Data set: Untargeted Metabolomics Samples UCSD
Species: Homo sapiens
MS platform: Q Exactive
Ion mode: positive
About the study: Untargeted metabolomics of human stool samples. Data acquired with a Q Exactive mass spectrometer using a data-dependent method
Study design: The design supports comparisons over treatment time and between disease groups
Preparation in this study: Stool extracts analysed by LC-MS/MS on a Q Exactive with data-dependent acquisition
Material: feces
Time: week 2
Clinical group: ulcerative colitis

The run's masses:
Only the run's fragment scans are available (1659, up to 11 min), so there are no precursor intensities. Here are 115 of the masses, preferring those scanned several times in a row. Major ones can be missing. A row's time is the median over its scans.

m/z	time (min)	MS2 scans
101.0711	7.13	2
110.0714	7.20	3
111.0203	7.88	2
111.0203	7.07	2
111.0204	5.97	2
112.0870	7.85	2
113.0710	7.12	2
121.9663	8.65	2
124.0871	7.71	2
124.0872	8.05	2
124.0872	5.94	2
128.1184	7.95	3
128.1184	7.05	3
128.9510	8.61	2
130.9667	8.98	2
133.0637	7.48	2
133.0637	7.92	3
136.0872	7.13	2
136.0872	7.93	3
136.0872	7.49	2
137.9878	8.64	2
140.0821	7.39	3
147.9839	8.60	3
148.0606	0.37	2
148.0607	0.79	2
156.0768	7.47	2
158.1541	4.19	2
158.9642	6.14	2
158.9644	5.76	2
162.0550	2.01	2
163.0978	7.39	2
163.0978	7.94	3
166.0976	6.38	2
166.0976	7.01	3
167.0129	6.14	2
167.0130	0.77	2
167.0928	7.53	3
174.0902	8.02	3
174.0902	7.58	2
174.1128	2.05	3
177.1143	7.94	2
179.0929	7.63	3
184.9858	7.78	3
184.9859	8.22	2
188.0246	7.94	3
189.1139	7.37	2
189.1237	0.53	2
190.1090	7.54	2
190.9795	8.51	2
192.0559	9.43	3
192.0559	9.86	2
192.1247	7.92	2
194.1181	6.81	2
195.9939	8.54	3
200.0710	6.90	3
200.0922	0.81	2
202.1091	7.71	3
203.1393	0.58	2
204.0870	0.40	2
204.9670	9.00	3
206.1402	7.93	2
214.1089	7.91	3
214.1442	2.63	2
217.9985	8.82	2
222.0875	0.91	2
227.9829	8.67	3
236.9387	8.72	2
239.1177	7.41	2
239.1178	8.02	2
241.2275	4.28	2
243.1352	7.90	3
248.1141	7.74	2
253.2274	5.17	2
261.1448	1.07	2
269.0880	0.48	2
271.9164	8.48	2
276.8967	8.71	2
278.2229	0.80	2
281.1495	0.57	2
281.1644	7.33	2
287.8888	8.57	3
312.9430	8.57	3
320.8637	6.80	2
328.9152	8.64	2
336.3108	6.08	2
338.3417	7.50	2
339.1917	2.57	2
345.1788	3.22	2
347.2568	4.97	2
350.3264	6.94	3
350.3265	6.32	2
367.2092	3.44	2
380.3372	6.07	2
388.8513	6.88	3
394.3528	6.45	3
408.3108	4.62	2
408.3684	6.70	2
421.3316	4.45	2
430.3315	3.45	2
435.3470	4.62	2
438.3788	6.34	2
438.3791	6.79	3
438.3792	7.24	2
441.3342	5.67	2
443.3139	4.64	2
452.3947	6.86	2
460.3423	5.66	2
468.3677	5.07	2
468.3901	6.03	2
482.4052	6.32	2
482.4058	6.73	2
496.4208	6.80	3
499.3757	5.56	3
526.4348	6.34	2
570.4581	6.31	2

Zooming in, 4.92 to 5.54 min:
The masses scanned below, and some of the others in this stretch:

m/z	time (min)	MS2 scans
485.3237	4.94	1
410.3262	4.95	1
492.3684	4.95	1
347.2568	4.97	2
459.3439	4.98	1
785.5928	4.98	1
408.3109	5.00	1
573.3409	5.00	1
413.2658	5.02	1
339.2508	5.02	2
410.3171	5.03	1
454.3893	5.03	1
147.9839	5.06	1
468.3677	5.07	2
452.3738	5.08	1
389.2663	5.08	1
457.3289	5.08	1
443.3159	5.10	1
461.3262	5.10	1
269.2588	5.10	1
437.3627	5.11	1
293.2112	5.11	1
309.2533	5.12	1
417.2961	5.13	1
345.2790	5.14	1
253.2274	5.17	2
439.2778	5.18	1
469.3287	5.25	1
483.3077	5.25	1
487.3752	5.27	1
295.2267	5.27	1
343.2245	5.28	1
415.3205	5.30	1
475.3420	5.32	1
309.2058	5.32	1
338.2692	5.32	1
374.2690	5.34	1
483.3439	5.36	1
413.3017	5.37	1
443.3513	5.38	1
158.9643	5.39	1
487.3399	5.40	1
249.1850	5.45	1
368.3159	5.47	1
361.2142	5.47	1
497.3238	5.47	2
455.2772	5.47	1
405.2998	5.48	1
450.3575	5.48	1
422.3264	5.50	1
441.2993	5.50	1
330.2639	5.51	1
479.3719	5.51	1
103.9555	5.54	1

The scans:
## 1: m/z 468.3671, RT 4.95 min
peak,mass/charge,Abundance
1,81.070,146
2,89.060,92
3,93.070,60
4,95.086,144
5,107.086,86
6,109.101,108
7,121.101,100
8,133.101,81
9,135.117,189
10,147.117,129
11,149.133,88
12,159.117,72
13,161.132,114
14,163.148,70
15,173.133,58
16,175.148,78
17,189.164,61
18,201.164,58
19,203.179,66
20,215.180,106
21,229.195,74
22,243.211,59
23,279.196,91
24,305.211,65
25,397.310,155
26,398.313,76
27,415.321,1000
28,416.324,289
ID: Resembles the [M+NH4]+ spectrum of ChenoDeoxyCholic acid (CC(CCC(=O)O)C1CCC2C3C(O)CC4CC(O)CCC4(C)C3CCC12C, m/z 410.3265); the precursor differs by +C3H6O. So [M+NH4]+ of C27H46O5. The link is tentative.
Fragment ions: 81.070 C6H9+ | 93.070 C7H9+ | 95.086 C7H11+ | 107.086 C8H11+ | 109.101 C8H13+ | 121.101 C9H13+ | 133.101 C10H13+ | 135.117 C10H15+ | 147.117 C11H15+ | 149.133 C11H17+ | 159.117 C12H15+ | 161.132 C12H17+ | 163.148 C12H19+ | 175.148 C13H19+ | 189.164 C14H21+ | 201.164 C15H21+ | 215.180 C16H23+ | 229.195 C17H25+ | 243.211 C18H27+ | 279.196 C17H27O3+ | 397.310 C27H41O2+ | 415.321 C27H43O3+

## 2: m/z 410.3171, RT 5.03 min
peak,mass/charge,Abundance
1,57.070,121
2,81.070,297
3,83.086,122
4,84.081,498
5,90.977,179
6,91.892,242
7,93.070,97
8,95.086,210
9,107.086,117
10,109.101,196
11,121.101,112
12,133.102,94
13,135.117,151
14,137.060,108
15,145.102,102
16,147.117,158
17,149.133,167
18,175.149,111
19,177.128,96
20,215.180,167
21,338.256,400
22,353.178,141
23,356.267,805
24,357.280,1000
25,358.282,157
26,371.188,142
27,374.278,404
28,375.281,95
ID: By mass alone: 149.133 C11H17+, 147.117 C11H15+, 145.102 C11H13+, 137.060 C8H9O2+, 135.117 C10H15+, 133.102 C10H13+, 121.101 C9H13+, 109.101 C8H13+, 107.086 C8H11+, 95.086 C7H11+, 93.070 C7H9+, 84.081 C5H10N+, 83.086 C6H11+, 81.070 C6H9+, 57.070 C4H9+. Commonly read as 84.081 (lysine or pipecolate immonium), though other structures fit.

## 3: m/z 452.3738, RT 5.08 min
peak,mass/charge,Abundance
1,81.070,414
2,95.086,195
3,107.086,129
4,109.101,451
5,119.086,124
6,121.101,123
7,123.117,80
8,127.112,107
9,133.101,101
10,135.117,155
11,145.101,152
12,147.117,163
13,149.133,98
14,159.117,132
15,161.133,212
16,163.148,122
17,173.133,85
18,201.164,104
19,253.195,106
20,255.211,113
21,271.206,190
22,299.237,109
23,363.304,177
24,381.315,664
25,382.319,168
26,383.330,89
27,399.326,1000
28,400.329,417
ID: Likely formula C27H46O4 ([M+NH4]+, ion C27H50NO4+). Class: Steroids and steroid derivatives.
Fragment ions: 81.070 C6H9+ | 95.086 C7H11+ | 107.086 C8H11+ | 109.101 C8H13+ | 119.086 C9H11+ | 121.101 C9H13+ | 123.117 C9H15+ | 127.112 C8H15O+ | 133.101 C10H13+ | 135.117 C10H15+ | 145.101 C11H13+ | 147.117 C11H15+ | 149.133 C11H17+ | 159.117 C12H15+ | 161.133 C12H17+ | 163.148 C12H19+ | 173.133 C13H17+ | 201.164 C15H21+ | 363.304 C27H39+ | 381.315 C27H41O+ | 399.326 C27H43O2+

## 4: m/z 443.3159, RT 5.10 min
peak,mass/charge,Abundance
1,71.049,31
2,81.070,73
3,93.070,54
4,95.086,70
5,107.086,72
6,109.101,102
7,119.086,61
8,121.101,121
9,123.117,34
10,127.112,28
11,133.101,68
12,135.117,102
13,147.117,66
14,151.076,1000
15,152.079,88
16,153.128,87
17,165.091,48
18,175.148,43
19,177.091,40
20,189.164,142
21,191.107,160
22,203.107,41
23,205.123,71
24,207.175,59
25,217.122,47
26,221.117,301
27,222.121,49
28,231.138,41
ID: Composition C28H43O4+; not identified further. Class: Prenol lipids.
Fragment ions: 81.070 C6H9+ | 93.070 C7H9+ | 95.086 C7H11+ | 107.086 C8H11+ | 109.101 C8H13+ | 119.086 C9H11+ | 121.101 C9H13+ | 133.101 C10H13+ | 135.117 C10H15+ | 147.117 C11H15+ | 151.076 C9H11O2+ | 153.128 C10H17O+ | 165.091 C10H13O2+ | 175.148 C13H19+ | 189.164 C14H21+ | 191.107 C12H15O2+ | 203.107 C13H15O2+ | 205.123 C13H17O2+ | 207.175 C14H23O+ | 217.122 C14H17O2+ | 221.117 C13H17O3+ | 231.138 C15H19O2+

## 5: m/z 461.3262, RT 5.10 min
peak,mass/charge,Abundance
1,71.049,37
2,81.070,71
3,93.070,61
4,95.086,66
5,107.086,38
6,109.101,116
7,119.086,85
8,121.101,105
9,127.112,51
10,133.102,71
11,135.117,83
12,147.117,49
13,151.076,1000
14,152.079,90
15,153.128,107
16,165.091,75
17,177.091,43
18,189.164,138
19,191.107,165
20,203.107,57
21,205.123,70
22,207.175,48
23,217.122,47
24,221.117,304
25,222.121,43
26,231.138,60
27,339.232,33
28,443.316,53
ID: Composition C28H45O5+; not identified further. Class: Prenol lipids.
Fragment ions: 81.070 C6H9+ | 93.070 C7H9+ | 95.086 C7H11+ | 109.101 C8H13+ | 119.086 C9H11+ | 121.101 C9H13+ | 127.112 C8H15O+ | 133.102 C10H13+ | 135.117 C10H15+ | 147.117 C11H15+ | 151.076 C9H11O2+ | 153.128 C10H17O+ | 165.091 C10H13O2+ | 177.091 C11H13O2+ | 189.164 C14H21+ | 191.107 C12H15O2+ | 203.107 C13H15O2+ | 205.123 C13H17O2+ | 207.175 C14H23O+ | 217.122 C14H17O2+ | 221.117 C13H17O3+ | 231.138 C15H19O2+ | 443.316 C28H43O4+

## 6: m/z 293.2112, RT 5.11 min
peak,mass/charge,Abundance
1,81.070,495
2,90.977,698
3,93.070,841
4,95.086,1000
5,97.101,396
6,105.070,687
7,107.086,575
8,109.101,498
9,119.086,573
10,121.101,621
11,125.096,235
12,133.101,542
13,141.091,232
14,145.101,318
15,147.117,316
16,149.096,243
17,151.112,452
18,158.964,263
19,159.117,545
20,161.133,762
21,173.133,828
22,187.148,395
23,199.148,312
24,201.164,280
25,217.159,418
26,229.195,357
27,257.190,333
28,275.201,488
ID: Composition C18H29O3+; not identified further.
Fragment ions: 81.070 C6H9+ | 93.070 C7H9+ | 95.086 C7H11+ | 97.101 C7H13+ | 105.070 C8H9+ | 107.086 C8H11+ | 109.101 C8H13+ | 119.086 C9H11+ | 121.101 C9H13+ | 125.096 C8H13O+ | 133.101 C10H13+ | 141.091 C8H13O2+ | 145.101 C11H13+ | 147.117 C11H15+ | 149.096 C10H13O+ | 151.112 C10H15O+ | 159.117 C12H15+ | 161.133 C12H17+ | 173.133 C13H17+ | 187.148 C14H19+ | 199.148 C15H19+ | 201.164 C15H21+ | 217.159 C15H21O+ | 229.195 C17H25+ | 257.190 C18H25O+ | 275.201 C18H27O2+

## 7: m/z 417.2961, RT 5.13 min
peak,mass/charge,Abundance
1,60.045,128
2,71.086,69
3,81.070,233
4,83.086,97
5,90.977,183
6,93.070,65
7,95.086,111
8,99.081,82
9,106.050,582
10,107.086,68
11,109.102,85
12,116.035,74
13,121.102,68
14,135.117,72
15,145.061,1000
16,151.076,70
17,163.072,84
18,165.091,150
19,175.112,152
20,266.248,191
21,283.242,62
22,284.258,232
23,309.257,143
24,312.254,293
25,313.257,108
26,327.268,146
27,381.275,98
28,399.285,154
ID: Likely formula C21H40N2O6 ([M+H]+, ion C21H41N2O6+).
Possible structures for C21H40N2O6 [M+H]+ (probability): CCCCCCCCCCCCCC(O)CC(=O)NCC(=O)NC(CO)C(=O)O (in silico) (0.15) | CC(C)CCCCCCCCCCC(O)CC(=O)NCC(=O)NC(CO)C(=O)O (in silico) (0.06) | something else (0.79)
Fragment ions: 60.045 C2H6NO+ | 71.086 C5H11+ | 81.070 C6H9+ | 83.086 C6H11+ | 93.070 C7H9+ | 95.086 C7H11+ | 99.081 C6H11O+ | 106.050 C3H8NO3+ | 107.086 C8H11+ | 109.102 C8H13+ | 116.035 C4H6NO3+ | 121.102 C9H13+ | 135.117 C10H15+ | 145.061 C5H9N2O3+ | 151.076 C9H11O2+ | 163.072 C5H11N2O4+ | 165.091 C10H13O2+ | 175.112 C12H15O+ | 266.248 C17H32NO+ | 284.258 C17H34NO2+ | 312.254 C18H34NO3+ | 381.275 C21H37N2O4+ | 399.285 C21H39N2O5+

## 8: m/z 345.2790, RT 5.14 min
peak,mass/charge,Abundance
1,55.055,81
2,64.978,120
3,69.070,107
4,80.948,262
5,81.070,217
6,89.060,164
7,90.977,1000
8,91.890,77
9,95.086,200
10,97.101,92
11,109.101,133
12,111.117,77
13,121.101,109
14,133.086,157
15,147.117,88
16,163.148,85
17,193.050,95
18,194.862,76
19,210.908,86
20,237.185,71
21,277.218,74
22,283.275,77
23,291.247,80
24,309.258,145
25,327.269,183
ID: Likely formula C23H36O2 ([M+H]+, ion C23H37O2+).

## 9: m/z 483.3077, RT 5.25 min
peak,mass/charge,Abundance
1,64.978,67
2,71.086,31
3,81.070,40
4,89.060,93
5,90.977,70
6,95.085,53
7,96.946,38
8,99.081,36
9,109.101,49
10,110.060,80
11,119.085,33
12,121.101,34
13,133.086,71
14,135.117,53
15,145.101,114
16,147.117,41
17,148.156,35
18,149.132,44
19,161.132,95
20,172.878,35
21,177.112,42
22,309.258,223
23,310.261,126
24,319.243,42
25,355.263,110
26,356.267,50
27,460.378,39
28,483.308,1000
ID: Best ion formula, uncertain: C28H44NaO5+. A better scan would help confirm this.
Fragment ions: 71.086 C5H11+ | 81.070 C6H9+ | 95.085 C7H11+ | 99.081 C6H11O+ | 109.101 C8H13+ | 119.085 C9H11+ | 121.101 C9H13+ | 135.117 C10H15+ | 145.101 C11H13+ | 147.117 C11H15+ | 149.132 C11H17+ | 161.132 C12H17+ | 309.258 C23H33+ | 355.263 C24H35O2+ | 483.308 C28H44NaO5+ (precursor)

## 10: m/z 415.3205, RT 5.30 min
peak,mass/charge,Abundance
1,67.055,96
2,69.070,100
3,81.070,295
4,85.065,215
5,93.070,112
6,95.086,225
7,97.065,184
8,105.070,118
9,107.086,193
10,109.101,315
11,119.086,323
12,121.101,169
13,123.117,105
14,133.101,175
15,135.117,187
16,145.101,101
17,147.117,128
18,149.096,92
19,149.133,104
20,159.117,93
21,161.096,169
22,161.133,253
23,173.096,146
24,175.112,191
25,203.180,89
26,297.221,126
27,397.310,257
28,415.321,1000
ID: Composition C27H43O3+; not identified further. A better scan would help confirm this.
Fragment ions: 67.055 C5H7+ | 69.070 C5H9+ | 81.070 C6H9+ | 85.065 C5H9O+ | 93.070 C7H9+ | 95.086 C7H11+ | 97.065 C6H9O+ | 105.070 C8H9+ | 107.086 C8H11+ | 109.101 C8H13+ | 119.086 C9H11+ | 121.101 C9H13+ | 123.117 C9H15+ | 133.101 C10H13+ | 135.117 C10H15+ | 145.101 C11H13+ | 147.117 C11H15+ | 149.096 C10H13O+ | 149.133 C11H17+ | 159.117 C12H15+ | 161.096 C11H13O+ | 161.133 C12H17+ | 173.096 C12H13O+ | 175.112 C12H15O+ | 203.180 C15H23+ | 297.221 C21H29O+ | 397.310 C27H41O2+ | 415.321 C27H43O3+ (precursor)

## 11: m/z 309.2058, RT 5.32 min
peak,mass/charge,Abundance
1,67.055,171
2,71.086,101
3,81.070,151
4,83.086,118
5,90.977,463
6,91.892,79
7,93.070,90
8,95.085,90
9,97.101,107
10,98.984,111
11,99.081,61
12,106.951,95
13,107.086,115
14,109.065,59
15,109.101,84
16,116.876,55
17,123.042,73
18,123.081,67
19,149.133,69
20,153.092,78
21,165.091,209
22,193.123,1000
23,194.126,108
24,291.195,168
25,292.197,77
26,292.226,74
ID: A weak lead: FA 18:4;O2, C18H28O4, [M+H]+.
Fragment ions: 67.055 C5H7+ | 71.086 C5H11+ | 81.070 C6H9+ | 83.086 C6H11+ | 93.070 C7H9+ | 95.085 C7H11+ | 97.101 C7H13+ | 99.081 C6H11O+ | 107.086 C8H11+ | 109.065 C7H9O+ | 109.101 C8H13+ | 123.081 C8H11O+ | 149.133 C11H17+ | 153.092 C9H13O2+ | 165.091 C10H13O2+ | 193.123 C12H17O2+ | 291.195 C18H27O3+

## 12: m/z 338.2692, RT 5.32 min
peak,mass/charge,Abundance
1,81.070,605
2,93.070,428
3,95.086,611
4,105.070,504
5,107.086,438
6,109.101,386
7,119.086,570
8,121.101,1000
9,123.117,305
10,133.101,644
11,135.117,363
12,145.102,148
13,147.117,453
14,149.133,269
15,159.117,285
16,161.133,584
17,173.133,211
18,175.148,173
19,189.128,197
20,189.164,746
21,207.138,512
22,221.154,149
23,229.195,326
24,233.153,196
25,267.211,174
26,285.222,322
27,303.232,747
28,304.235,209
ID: Likely formula C20H32O3 ([M+NH4]+, ion C20H36NO3+).
Fragment ions: 81.070 C6H9+ | 93.070 C7H9+ | 95.086 C7H11+ | 105.070 C8H9+ | 107.086 C8H11+ | 109.101 C8H13+ | 119.086 C9H11+ | 121.101 C9H13+ | 123.117 C9H15+ | 133.101 C10H13+ | 135.117 C10H15+ | 145.102 C11H13+ | 147.117 C11H15+ | 149.133 C11H17+ | 159.117 C12H15+ | 161.133 C12H17+ | 173.133 C13H17+ | 175.148 C13H19+ | 189.164 C14H21+ | 207.138 C13H19O2+ | 221.154 C14H21O2+ | 229.195 C17H25+ | 267.211 C20H27+ | 285.222 C20H29O+ | 303.232 C20H31O2+

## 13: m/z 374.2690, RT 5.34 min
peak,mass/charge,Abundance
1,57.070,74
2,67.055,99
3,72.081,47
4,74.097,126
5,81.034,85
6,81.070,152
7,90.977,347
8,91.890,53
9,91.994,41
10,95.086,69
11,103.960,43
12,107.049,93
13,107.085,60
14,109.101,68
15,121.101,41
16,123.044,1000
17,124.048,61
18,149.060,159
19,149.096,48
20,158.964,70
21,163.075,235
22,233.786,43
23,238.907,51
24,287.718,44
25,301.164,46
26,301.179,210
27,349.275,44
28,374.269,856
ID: Likely formula C23H35NO3 ([M+H]+, ion C23H36NO3+).
Possible structures for C23H35NO3 [M+H]+ (probability): CC(C)CNC(=O)C=CC=CCCCCCCCCc1ccc(O)c(O)c1 (in silico) (0.20) | something else (0.80)
Fragment ions: 57.070 C4H9+ | 67.055 C5H7+ | 72.081 C4H10N+ | 74.097 C4H12N+ | 81.034 C5H5O+ | 81.070 C6H9+ | 95.086 C7H11+ | 107.049 C7H7O+ | 107.085 C8H11+ | 109.101 C8H13+ | 121.101 C9H13+ | 123.044 C7H7O2+ | 149.060 C9H9O2+ | 149.096 C10H13O+ | 163.075 C10H11O2+ | 374.269 C23H36NO3+ (precursor)

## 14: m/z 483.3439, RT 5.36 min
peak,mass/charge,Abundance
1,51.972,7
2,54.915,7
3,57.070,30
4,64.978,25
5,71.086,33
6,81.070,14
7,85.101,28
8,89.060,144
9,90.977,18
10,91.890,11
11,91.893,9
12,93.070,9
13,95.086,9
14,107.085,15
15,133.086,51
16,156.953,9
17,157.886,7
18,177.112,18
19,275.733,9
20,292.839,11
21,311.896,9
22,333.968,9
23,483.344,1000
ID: Composition C29H48NaO4+; not identified further. Class: Prenol lipids. Another ion of the same compound would help confirm this.
Fragment ions: 57.070 C4H9+ | 71.086 C5H11+ | 81.070 C6H9+ | 85.101 C6H13+ | 93.070 C7H9+ | 95.086 C7H11+ | 107.085 C8H11+ | 483.344 C29H48NaO4+ (precursor)

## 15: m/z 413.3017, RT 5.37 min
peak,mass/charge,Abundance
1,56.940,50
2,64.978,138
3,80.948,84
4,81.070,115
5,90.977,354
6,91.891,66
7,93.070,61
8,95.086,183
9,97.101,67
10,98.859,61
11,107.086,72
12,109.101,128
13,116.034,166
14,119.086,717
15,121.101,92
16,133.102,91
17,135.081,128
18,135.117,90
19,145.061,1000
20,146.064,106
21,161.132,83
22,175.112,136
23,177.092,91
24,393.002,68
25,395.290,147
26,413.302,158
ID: Best ion formula, uncertain: C22H41N2O5+. Another ion of the same compound would help confirm this.
Fragment ions: 81.070 C6H9+ | 93.070 C7H9+ | 95.086 C7H11+ | 97.101 C7H13+ | 107.086 C8H11+ | 109.101 C8H13+ | 116.034 C4H6NO3+ | 119.086 C9H11+ | 121.101 C9H13+ | 133.102 C10H13+ | 135.081 C9H11O+ | 135.117 C10H15+ | 145.061 C5H9N2O3+ | 161.132 C12H17+ | 175.112 C12H15O+ | 177.092 C11H13O2+ | 395.290 C22H39N2O4+ | 413.302 C22H41N2O5+ (precursor)

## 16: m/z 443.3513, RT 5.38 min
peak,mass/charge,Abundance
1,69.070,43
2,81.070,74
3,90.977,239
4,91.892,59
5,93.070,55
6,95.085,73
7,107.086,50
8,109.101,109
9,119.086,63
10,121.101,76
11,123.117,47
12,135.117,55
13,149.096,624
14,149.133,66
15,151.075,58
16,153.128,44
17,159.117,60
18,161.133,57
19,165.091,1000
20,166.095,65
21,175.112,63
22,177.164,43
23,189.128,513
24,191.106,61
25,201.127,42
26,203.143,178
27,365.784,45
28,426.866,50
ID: Composition C29H47O3+; not identified further.
Possible structures (probability): CC(C)=CCCC(C)=CCCC(C)=CCCC(C)(O)CCc1c(C)c(O)c(C)c(C)c1O as [M+H]+ (0.14) | CC(C)=CCCC(C)=CCCC(C)=CCCC(C)(O)CCc1c(C)c(C)c(O)c(O)c1C as [M+H]+ (0.11) | 13'-carboxy-alpha-tocopherol, Cc1c(C)c2c(c(C)c1O)CCC(C)(CCCC(C)CCCC(C)CCCC(C)C(=O)O)O2 as [M+H-H2O]+ (0.07) | CCC(C)=CCCC(C)=CCCC(C)=CCC(C)(O)CCc1c(C)c(O)c(C)c(C)c1O as [M+H]+ (0.05) | something else (0.63)
Fragment ions: 69.070 C5H9+ | 81.070 C6H9+ | 93.070 C7H9+ | 95.085 C7H11+ | 107.086 C8H11+ | 109.101 C8H13+ | 119.086 C9H11+ | 121.101 C9H13+ | 123.117 C9H15+ | 135.117 C10H15+ | 149.096 C10H13O+ | 149.133 C11H17+ | 151.075 C9H11O2+ | 153.128 C10H17O+ | 159.117 C12H15+ | 161.133 C12H17+ | 165.091 C10H13O2+ | 175.112 C12H15O+ | 177.164 C13H21+ | 189.128 C13H17O+ | 191.106 C12H15O2+ | 201.127 C14H17O+ | 203.143 C14H19O+

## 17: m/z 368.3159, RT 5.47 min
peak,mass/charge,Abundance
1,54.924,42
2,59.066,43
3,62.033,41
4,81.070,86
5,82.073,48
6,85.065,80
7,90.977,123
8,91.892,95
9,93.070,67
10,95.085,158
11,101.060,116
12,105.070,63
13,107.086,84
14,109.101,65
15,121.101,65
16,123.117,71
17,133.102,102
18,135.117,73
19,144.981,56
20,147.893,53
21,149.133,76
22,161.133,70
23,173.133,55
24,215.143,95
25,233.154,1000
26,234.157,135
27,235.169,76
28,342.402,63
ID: Best ion formula, uncertain: C22H42NO3+. Another ion of the same compound would help confirm this. Much of the strong signal is not assigned to this ion.

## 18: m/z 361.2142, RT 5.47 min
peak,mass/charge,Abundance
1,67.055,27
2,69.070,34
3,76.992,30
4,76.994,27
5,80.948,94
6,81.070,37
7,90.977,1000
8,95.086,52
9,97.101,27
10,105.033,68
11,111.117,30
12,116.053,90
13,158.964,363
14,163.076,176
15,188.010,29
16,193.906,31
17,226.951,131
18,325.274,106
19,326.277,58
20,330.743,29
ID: Best ion formula, uncertain: C20H34KO3+. Another ion of the same compound would help confirm this. Much of the strong signal is not assigned to this ion.

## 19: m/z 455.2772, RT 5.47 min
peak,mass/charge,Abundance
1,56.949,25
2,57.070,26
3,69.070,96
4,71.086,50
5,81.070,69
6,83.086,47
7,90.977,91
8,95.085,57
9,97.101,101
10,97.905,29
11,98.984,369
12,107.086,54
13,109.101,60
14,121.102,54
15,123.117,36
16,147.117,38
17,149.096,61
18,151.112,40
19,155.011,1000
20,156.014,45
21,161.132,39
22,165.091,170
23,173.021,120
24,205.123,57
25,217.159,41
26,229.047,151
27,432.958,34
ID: Likely formula C21H43O8P ([M+H]+, ion C21H44O8P+). Class: Glycerophospholipids.
Fragment ions: 69.070 C5H9+ | 71.086 C5H11+ | 81.070 C6H9+ | 83.086 C6H11+ | 95.085 C7H11+ | 97.101 C7H13+ | 98.984 H4O4P+ | 107.086 C8H11+ | 109.101 C8H13+ | 121.102 C9H13+ | 149.096 C10H13O+ | 151.112 C10H15O+ | 155.011 C3H8O5P+ | 165.091 C10H13O2+ | 173.021 C3H10O6P+ | 205.123 C13H17O2+ | 217.159 C15H21O+ | 229.047 C6H14O7P+

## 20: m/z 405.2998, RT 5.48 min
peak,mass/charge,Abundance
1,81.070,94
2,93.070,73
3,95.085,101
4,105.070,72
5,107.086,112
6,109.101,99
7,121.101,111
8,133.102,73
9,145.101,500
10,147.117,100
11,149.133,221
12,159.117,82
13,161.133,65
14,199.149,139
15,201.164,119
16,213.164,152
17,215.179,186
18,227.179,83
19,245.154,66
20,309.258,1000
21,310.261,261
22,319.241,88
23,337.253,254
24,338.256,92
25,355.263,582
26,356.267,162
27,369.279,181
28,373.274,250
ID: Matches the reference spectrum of methyl (3alpha)-3-hydroxy-12-oxocholan-24-oate. Formula C25H40O4, ion [M+H]+, structure C(C)(CCC(=O)OC)C1CCC2C3CCC4CC(O)CCC4(C)C3CC(=O)C12C.
Fragment ions: 81.070 C6H9+ | 93.070 C7H9+ | 95.085 C7H11+ | 105.070 C8H9+ | 107.086 C8H11+ | 109.101 C8H13+ | 121.101 C9H13+ | 133.102 C10H13+ | 145.101 C11H13+ | 147.117 C11H15+ | 149.133 C11H17+ | 159.117 C12H15+ | 161.133 C12H17+ | 199.149 C15H19+ | 201.164 C15H21+ | 213.164 C16H21+ | 215.179 C16H23+ | 227.179 C17H23+ | 245.154 C16H21O2+ | 309.258 C23H33+ | 337.253 C24H33O+ | 355.263 C24H35O2+ | 369.279 C25H37O2+ | 373.274 C24H37O3+

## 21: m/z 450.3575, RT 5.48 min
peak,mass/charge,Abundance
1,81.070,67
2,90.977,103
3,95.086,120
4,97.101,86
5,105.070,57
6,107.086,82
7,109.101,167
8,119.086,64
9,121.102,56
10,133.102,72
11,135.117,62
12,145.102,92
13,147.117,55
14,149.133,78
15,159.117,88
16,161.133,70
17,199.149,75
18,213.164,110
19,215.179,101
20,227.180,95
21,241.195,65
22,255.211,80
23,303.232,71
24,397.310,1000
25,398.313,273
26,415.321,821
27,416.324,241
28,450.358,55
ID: Likely formula C27H44O4 ([M+NH4]+, ion C27H48NO4+). Class: Steroids and steroid derivatives.
Possible structures for C27H44O4 [M+NH4]+ (probability): 3beta,7alpha-Dihydroxy-5-cholestenoate, CC(CCCC(C)C1CCC2C3C(O)C=C4CC(O)CCC4(C)C3CCC12C)C(=O)O (0.17) | CC(CCCC(C)C1CCC2C3=CCC4CC(O)CCC4(C)C3CC(O)C21C)C(=O)O (in silico) (0.03) | something else (0.80)
Fragment ions: 81.070 C6H9+ | 95.086 C7H11+ | 97.101 C7H13+ | 105.070 C8H9+ | 107.086 C8H11+ | 109.101 C8H13+ | 119.086 C9H11+ | 121.102 C9H13+ | 133.102 C10H13+ | 135.117 C10H15+ | 145.102 C11H13+ | 147.117 C11H15+ | 149.133 C11H17+ | 159.117 C12H15+ | 161.133 C12H17+ | 199.149 C15H19+ | 213.164 C16H21+ | 215.179 C16H23+ | 227.180 C17H23+ | 241.195 C18H25+ | 303.232 C20H31O2+ | 397.310 C27H41O2+ | 415.321 C27H43O3+ | 450.358 C27H48NO4+ (precursor)

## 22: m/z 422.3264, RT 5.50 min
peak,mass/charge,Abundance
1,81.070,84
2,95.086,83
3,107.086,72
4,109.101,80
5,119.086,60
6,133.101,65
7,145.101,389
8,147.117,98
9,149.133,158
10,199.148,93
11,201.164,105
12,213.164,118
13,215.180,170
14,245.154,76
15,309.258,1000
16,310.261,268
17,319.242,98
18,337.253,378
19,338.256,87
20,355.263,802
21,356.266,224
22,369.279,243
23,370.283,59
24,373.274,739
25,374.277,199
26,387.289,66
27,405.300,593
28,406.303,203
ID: Elutes with scan 20, and together they fit one molecule, C25H40O4, as [M+H]+ there and [M+NH4]+ here. That would make the ion C25H44NO4+.
Fragment ions: 81.070 C6H9+ | 95.086 C7H11+ | 107.086 C8H11+ | 109.101 C8H13+ | 119.086 C9H11+ | 133.101 C10H13+ | 145.101 C11H13+ | 147.117 C11H15+ | 149.133 C11H17+ | 199.148 C15H19+ | 201.164 C15H21+ | 213.164 C16H21+ | 215.180 C16H23+ | 309.258 C23H33+ | 319.242 C24H31+ | 337.253 C24H33O+ | 355.263 C24H35O2+ | 369.279 C25H37O2+ | 373.274 C24H37O3+ | 387.289 C25H39O3+ | 405.300 C25H41O4+

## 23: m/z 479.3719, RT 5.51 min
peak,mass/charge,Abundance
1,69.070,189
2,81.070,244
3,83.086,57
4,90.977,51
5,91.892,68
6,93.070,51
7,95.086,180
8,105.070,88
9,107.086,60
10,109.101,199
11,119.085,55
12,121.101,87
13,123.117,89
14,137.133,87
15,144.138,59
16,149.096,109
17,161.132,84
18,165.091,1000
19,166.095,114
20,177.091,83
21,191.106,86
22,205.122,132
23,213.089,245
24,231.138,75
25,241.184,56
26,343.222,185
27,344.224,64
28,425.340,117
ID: Likely formula C29H50O5 ([M+H]+, ion C29H51O5+). Class: Prenol lipids.
Fragment ions: 69.070 C5H9+ | 81.070 C6H9+ | 83.086 C6H11+ | 93.070 C7H9+ | 95.086 C7H11+ | 105.070 C8H9+ | 107.086 C8H11+ | 109.101 C8H13+ | 119.085 C9H11+ | 121.101 C9H13+ | 123.117 C9H15+ | 137.133 C10H17+ | 149.096 C10H13O+ | 161.132 C12H17+ | 165.091 C10H13O2+ | 177.091 C11H13O2+ | 191.106 C12H15O2+ | 205.122 C13H17O2+ | 231.138 C15H19O2+

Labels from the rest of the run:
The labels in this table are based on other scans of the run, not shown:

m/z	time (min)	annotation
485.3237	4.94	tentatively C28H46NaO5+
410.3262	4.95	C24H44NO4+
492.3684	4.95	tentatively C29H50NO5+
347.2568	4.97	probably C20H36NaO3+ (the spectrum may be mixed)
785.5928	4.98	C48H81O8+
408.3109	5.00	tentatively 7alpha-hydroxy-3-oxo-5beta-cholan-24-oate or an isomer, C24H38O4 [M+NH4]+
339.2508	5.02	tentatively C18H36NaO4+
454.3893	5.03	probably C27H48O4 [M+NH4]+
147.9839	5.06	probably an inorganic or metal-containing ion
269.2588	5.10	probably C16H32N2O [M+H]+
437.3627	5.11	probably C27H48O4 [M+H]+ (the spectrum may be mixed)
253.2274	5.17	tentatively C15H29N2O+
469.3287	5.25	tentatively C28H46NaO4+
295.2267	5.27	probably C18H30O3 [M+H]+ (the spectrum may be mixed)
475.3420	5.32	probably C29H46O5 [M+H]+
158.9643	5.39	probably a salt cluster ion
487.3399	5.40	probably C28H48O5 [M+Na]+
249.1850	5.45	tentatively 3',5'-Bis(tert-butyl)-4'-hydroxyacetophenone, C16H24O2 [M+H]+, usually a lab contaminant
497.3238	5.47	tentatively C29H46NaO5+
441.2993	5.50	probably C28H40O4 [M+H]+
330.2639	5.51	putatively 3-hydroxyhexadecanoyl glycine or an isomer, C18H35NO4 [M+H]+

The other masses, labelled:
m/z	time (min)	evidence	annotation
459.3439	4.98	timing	probably [M+Na]+ of the molecule that gives 454.3893 (C27H48O4)
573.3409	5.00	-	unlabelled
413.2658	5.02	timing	probably [M+Na]+ of the molecule that gives 408.3109 (tentatively 7alpha-hydroxy-3-oxo-5beta-cholan-24-oate or an isomer)
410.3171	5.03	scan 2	unlabelled
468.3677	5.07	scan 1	probably C27H46O5 [M+NH4]+
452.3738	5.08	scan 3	probably C27H46O4 [M+NH4]+
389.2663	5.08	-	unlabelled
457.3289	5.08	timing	probably [M+Na]+ of the molecule that gives 452.3738 (C27H46O4)
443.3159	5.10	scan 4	C28H43O4+
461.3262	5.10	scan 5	C28H45O5+
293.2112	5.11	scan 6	C18H29O3+
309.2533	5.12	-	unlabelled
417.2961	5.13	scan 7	probably C21H40N2O6 [M+H]+
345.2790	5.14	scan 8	probably C23H36O2 [M+H]+
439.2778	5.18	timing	probably [M+Na]+ of the molecule that gives 417.2961 (C21H40N2O6)
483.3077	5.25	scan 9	tentatively C28H44NaO5+
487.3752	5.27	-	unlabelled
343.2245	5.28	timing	probably [M+Na]+ of the molecule that gives 338.2692 (C20H32O3)
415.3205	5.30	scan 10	probably C27H43O3+
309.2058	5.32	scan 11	tentatively FA 18:4;O2, C18H28O4 [M+H]+
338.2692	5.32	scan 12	probably C20H32O3 [M+NH4]+
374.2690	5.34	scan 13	probably C23H35NO3 [M+H]+
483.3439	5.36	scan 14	probably C29H48NaO4+
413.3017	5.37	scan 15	tentatively C22H41N2O5+
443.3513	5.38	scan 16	C29H47O3+
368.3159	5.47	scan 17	tentatively C22H42NO3+ (the spectrum may be mixed)
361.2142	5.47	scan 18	tentatively C20H34KO3+ (the spectrum may be mixed)
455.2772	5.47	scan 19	probably C21H43O8P [M+H]+
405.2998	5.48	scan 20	putatively methyl (3alpha)-3-hydroxy-12-oxocholan-24-oate, C25H40O4 [M+H]+
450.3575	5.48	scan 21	probably C27H44O4 [M+NH4]+
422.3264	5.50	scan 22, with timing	probably [M+NH4]+ of the molecule that gives 405.2998 (C25H40O4)
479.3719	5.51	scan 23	probably C29H50O5 [M+H]+
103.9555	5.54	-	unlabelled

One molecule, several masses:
- At 5.00 min, 2 masses probably come from one molecule, tentatively 7alpha-hydroxy-3-oxo-5beta-cholan-24-oate or an isomer (C24H38O4): 408.3109 [M+NH4]+ and 413.2658 [M+Na]+.
- At 5.03 min, 2 masses probably come from one molecule, C27H48O4: 454.3893 [M+NH4]+ and 459.3439 [M+Na]+.
- At 5.08 min, 2 masses probably come from one molecule, C27H46O4: 452.3738 [M+NH4]+ and 457.3289 [M+Na]+.
- At 5.13 min, 2 masses probably come from one molecule, C21H40N2O6: 417.2961 [M+H]+ and 439.2778 [M+Na]+.
- At 5.32 min, 2 masses probably come from one molecule, C20H32O3: 338.2692 [M+NH4]+ and 343.2245 [M+Na]+.
- At 5.48 min, 2 masses probably come from one molecule, putatively methyl (3alpha)-3-hydroxy-12-oxocholan-24-oate (C25H40O4): 405.2998 [M+H]+ and 422.3264 [M+NH4]+.